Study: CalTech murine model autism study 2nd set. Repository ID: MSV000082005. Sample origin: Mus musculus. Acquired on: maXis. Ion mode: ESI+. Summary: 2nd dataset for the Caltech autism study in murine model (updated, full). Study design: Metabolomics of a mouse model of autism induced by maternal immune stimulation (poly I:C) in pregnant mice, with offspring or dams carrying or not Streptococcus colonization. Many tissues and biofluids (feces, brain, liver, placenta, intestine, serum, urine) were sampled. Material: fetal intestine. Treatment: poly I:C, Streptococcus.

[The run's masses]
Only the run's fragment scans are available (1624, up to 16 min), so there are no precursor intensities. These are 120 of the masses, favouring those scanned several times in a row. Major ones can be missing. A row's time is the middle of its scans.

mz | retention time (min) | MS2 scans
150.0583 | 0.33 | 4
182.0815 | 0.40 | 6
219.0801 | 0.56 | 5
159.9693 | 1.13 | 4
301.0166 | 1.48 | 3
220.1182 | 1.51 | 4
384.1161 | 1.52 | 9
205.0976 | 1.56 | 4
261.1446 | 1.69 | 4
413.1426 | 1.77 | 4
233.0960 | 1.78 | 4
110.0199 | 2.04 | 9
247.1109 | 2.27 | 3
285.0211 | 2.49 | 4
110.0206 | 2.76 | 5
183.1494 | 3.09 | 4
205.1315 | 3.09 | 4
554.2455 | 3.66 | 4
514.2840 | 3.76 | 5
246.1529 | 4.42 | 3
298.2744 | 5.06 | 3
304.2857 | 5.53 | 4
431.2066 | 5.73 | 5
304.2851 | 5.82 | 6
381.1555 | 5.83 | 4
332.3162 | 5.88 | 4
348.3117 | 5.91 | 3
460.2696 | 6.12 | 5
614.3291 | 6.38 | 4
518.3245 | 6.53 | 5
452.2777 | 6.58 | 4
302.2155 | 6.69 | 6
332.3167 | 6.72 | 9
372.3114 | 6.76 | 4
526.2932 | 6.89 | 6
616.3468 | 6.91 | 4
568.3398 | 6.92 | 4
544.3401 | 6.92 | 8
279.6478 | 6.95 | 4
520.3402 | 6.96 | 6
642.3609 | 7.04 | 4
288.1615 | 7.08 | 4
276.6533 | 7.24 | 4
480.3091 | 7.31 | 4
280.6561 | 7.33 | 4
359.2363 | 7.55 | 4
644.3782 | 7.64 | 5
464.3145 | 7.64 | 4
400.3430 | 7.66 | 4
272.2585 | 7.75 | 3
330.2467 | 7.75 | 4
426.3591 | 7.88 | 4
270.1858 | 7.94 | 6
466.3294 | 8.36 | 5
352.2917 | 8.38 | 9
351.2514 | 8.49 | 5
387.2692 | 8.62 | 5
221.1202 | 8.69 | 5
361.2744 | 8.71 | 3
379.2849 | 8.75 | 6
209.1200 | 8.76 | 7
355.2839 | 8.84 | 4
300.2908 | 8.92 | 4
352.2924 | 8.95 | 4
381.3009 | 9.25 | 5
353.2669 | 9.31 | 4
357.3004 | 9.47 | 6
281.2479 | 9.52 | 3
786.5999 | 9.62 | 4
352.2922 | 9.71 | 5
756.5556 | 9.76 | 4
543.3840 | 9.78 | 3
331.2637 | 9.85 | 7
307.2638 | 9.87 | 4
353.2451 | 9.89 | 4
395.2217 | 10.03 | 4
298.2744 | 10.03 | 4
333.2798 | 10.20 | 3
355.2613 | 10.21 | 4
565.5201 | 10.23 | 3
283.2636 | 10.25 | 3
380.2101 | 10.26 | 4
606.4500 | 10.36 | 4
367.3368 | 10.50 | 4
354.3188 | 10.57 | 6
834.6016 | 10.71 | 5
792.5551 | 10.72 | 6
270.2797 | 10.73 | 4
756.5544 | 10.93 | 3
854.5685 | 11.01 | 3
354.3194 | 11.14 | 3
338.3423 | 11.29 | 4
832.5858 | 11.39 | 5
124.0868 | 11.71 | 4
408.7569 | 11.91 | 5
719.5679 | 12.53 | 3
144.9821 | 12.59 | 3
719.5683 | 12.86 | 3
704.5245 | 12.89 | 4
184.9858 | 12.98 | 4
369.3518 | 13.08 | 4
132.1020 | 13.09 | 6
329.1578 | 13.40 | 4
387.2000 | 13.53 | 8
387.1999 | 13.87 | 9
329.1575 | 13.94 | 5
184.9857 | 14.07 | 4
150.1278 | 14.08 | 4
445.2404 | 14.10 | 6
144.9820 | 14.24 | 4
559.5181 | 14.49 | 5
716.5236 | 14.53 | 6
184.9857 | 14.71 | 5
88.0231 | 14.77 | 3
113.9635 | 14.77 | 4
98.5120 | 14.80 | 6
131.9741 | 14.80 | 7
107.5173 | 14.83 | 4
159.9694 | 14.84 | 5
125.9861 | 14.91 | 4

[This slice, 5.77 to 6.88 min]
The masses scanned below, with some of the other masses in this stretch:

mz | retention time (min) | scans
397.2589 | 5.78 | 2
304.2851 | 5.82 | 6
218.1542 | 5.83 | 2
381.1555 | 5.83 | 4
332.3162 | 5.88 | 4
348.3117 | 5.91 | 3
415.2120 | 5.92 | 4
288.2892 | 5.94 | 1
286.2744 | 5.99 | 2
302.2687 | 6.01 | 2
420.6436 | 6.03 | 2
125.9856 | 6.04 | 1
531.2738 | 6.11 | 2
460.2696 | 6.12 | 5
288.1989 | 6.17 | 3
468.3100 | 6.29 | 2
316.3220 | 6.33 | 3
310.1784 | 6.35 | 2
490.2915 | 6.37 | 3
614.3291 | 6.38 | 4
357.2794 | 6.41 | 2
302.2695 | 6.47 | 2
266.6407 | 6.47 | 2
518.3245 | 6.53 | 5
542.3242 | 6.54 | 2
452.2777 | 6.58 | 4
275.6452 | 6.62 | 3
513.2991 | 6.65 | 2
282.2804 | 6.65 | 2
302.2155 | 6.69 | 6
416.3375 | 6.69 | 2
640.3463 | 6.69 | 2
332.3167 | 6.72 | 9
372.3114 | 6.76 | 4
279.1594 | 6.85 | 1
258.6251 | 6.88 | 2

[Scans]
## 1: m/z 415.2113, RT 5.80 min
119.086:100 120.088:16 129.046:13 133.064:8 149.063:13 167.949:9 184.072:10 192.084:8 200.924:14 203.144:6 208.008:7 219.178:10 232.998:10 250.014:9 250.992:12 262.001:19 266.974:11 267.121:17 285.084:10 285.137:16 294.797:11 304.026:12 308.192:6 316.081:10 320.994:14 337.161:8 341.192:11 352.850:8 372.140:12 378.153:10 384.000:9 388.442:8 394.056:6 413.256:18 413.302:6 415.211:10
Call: The ion is C24H31O6+. This scan alone may not settle the call. Some main peaks are unassigned, so the spectrum may be mixed.

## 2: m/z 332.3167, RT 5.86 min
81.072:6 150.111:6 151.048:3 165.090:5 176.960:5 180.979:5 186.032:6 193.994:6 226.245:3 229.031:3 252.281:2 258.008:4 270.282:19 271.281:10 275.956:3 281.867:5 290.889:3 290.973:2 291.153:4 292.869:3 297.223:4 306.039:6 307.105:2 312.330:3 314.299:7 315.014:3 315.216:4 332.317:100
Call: Ion formula probably C19H42NO3+. This scan alone may not settle the call.

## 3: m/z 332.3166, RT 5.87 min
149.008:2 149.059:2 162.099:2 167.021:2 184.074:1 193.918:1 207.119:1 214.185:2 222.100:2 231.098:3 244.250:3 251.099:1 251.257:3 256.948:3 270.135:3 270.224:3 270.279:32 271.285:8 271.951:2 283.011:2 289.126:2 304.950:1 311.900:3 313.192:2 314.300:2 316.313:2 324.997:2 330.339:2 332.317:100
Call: Ion formula probably C19H42NO3+. (p = 0.66).
Peak formulas, by exact mass: m/z 270.279 C17H36NO+ (loss of C2H6O2); m/z 332.317 C19H42NO3+ (precursor)

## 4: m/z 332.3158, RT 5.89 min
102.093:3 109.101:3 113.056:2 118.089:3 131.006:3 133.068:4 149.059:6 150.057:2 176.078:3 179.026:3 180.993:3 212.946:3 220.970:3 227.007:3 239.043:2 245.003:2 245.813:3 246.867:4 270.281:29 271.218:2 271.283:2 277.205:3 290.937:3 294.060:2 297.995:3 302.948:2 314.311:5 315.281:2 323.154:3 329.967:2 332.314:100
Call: The ion is C19H42NO3+. This scan alone may not settle the call.

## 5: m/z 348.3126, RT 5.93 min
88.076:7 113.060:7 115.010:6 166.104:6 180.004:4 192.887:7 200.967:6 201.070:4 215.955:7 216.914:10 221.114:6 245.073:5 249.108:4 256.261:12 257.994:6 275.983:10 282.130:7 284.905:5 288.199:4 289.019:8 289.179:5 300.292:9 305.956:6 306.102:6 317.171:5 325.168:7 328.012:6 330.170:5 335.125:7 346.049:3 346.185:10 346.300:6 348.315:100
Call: Low-mass fragments fit 113.060 C6H9O2+, 88.076 C4H10NO+.

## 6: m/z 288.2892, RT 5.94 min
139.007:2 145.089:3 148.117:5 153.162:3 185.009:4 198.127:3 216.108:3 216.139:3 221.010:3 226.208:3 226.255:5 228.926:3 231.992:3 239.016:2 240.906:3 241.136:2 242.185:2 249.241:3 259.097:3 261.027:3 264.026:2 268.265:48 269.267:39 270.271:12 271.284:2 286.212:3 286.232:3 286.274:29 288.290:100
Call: The ion is C17H38NO2+. This scan alone may not settle the call.

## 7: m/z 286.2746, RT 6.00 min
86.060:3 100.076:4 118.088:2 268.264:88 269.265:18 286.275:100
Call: Ion C17H36NO2+, likely [M+H]+ of C17H35NO2; structure open. This scan alone may not settle the call. (p = 0.78).
Structure candidates for C17H35NO2 [M+H]+, most likely first: 3-dehydro-15-methylhexadecasphinganine, CC(C)CCCCCCCCCCCC(=O)C(N)CO (0.09); not listed (0.91)
Peak formulas, by exact mass: m/z 100.076 C5H10NO+; m/z 268.264 C17H34NO+ (loss of H2O); m/z 286.275 C17H36NO2+ (precursor)

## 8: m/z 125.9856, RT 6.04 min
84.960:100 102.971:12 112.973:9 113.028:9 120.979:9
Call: Probably not a sample metabolite as such: calcium adduct ion, CaC3H4NO2+. (p = 0.89)

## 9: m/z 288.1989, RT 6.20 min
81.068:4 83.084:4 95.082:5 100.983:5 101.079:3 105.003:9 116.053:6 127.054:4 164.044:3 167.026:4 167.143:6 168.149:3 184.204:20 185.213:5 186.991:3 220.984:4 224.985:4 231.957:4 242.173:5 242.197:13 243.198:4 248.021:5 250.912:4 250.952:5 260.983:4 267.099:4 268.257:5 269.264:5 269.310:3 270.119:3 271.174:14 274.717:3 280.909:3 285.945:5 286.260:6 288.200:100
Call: Ion formula probably C15H30NO2S+.

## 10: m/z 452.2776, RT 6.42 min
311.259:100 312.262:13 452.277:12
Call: Level 3: LPE 16:1 | C21H42NO7P | [M+H]+.
Peak formulas, by exact mass: m/z 311.259 C19H35O3+; m/z 452.277 C21H43NO7P+ (precursor)

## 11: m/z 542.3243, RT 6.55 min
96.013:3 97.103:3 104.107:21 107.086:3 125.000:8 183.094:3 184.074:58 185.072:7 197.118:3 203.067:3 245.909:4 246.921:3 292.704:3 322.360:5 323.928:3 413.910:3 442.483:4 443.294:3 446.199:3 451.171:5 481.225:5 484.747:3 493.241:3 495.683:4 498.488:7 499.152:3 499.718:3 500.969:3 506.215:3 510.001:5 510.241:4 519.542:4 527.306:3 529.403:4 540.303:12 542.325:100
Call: Lipid: LPC 20:5 (C28H48NO7P, [M+H]+).
Peak formulas, by exact mass: m/z 104.107 C5H14NO+; m/z 107.086 C8H11+; m/z 125.000 C2H6O4P+; m/z 184.074 C5H15NO4P+; m/z 197.118 C11H17O3+; m/z 443.294 C24H44O5P+ (loss of C4H5NO2); m/z 542.325 C28H49NO7P+ (precursor)

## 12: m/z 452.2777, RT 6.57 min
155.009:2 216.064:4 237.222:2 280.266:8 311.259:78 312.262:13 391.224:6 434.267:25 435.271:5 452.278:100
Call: lysophosphatidylethanolamine; LPE 16:1; C21H42NO7P; [M+H]+.
Peak formulas, by exact mass: m/z 311.259 C19H35O3+; m/z 391.224 C19H36O6P+ (loss of C2H7NO); m/z 434.267 C21H41NO6P+ (loss of H2O); m/z 452.278 C21H43NO7P+ (precursor)

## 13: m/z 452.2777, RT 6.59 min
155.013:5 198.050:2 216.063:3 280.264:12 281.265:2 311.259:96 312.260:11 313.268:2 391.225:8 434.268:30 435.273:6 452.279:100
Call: [M+H]+ of LPE 16:1, C21H42NO7P (rule-based lipid annotation). Double-bond position and branching are not determined.
Peak formulas, by exact mass: m/z 280.264 C18H34NO+; m/z 311.259 C19H35O3+; m/z 391.225 C19H36O6P+ (loss of C2H7NO); m/z 434.268 C21H41NO6P+ (loss of H2O); m/z 452.279 C21H43NO7P+ (precursor)

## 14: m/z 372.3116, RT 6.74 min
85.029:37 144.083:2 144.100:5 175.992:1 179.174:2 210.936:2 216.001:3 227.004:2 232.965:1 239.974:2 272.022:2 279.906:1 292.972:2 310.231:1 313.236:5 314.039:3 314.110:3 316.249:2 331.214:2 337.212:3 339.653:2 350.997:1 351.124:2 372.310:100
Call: The ion is C21H42NO4+. (p = 0.98). Class: Fatty Acyls.
Peak formulas, by exact mass: m/z 85.029 C4H5O2+; m/z 313.236 C18H33O4+ (loss of C3H9N); m/z 316.249 C17H34NO4+ (loss of C4H8); m/z 372.310 C21H42NO4+ (precursor)

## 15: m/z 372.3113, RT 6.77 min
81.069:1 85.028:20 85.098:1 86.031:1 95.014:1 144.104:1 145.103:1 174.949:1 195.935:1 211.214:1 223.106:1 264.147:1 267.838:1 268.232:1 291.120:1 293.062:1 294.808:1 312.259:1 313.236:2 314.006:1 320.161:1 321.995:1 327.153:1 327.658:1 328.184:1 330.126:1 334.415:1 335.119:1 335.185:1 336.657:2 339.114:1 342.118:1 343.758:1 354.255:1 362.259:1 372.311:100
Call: The ion is C21H42NO4+. (p = 0.99).
Peak formulas, by exact mass: m/z 81.069 C6H9+; m/z 85.028 C4H5O2+; m/z 313.236 C18H33O4+ (loss of C3H9N); m/z 372.311 C21H42NO4+ (precursor)

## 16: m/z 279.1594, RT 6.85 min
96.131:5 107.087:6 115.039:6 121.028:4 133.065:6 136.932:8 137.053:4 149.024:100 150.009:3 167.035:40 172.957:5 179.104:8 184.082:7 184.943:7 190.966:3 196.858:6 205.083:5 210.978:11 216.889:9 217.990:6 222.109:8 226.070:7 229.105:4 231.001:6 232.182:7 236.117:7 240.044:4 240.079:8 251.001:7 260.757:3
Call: Ion C16H23O4+, likely [M+H]+ of C16H22O4; structure open. (p = 0.90). Class: Benzene and substituted derivatives.
Structure candidates for C16H22O4 [M+H]+, most likely first: Diisobutyl phthalate, CC(C)COC(=O)c1ccccc1C(=O)OCC(C)C (0.10); Octyl hydrogen phthalate, CCCCCCCCOC(=O)c1ccccc1C(=O)O (0.06); Dibutyl terephthalate, CCCCOC(=O)c1ccc(C(=O)OCCCC)cc1 (0.05); Dibutyl phthalate, CCCCOC(=O)c1ccccc1C(=O)OCCCC (0.04); not listed (0.75)
Peak formulas, by exact mass: m/z 115.039 C5H7O3+; m/z 121.028 C7H5O2+; m/z 133.065 C9H9O+; m/z 149.024 C8H5O3+; m/z 167.035 C8H7O4+

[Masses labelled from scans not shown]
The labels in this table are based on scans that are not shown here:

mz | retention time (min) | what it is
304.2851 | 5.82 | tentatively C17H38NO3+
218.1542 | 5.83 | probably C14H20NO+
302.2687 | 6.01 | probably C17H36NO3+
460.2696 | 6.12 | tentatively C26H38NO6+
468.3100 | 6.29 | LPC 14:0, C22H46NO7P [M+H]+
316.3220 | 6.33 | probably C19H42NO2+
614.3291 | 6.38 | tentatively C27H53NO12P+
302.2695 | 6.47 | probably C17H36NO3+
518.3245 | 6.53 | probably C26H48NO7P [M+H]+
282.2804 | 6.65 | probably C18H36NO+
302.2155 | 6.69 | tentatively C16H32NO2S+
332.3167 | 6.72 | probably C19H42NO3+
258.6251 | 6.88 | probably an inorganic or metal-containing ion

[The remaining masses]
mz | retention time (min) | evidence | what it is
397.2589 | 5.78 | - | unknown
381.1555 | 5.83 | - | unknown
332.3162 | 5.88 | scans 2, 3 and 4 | tentatively C19H42NO3+
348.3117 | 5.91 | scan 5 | unknown
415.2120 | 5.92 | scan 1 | probably C24H31O6+ (the spectrum may be mixed)
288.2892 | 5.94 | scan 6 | probably C17H38NO2+
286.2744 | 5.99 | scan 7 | probably C17H35NO2 [M+H]+
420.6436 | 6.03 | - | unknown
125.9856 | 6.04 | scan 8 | probably a calcium adduct ion
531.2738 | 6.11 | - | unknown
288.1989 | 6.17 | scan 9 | tentatively C15H30NO2S+
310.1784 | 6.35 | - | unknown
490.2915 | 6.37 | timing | probably [M+Na]+ of the molecule that gives 468.3100 (LPC 14:0)
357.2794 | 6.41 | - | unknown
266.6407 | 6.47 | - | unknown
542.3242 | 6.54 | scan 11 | LPC 20:5, C28H48NO7P [M+H]+
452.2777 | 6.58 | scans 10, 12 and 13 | LPE 16:1, C21H42NO7P [M+H]+
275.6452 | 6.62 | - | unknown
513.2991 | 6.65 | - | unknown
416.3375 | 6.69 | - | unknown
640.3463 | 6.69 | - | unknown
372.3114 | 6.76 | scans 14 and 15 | C21H42NO4+
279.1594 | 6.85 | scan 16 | probably C16H22O4 [M+H]+

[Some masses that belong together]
- At 6.29 min, 2 masses probably come from one molecule, LPC 14:0 (C22H46NO7P): 468.3100 [M+H]+ and 490.2915 [M+Na]+.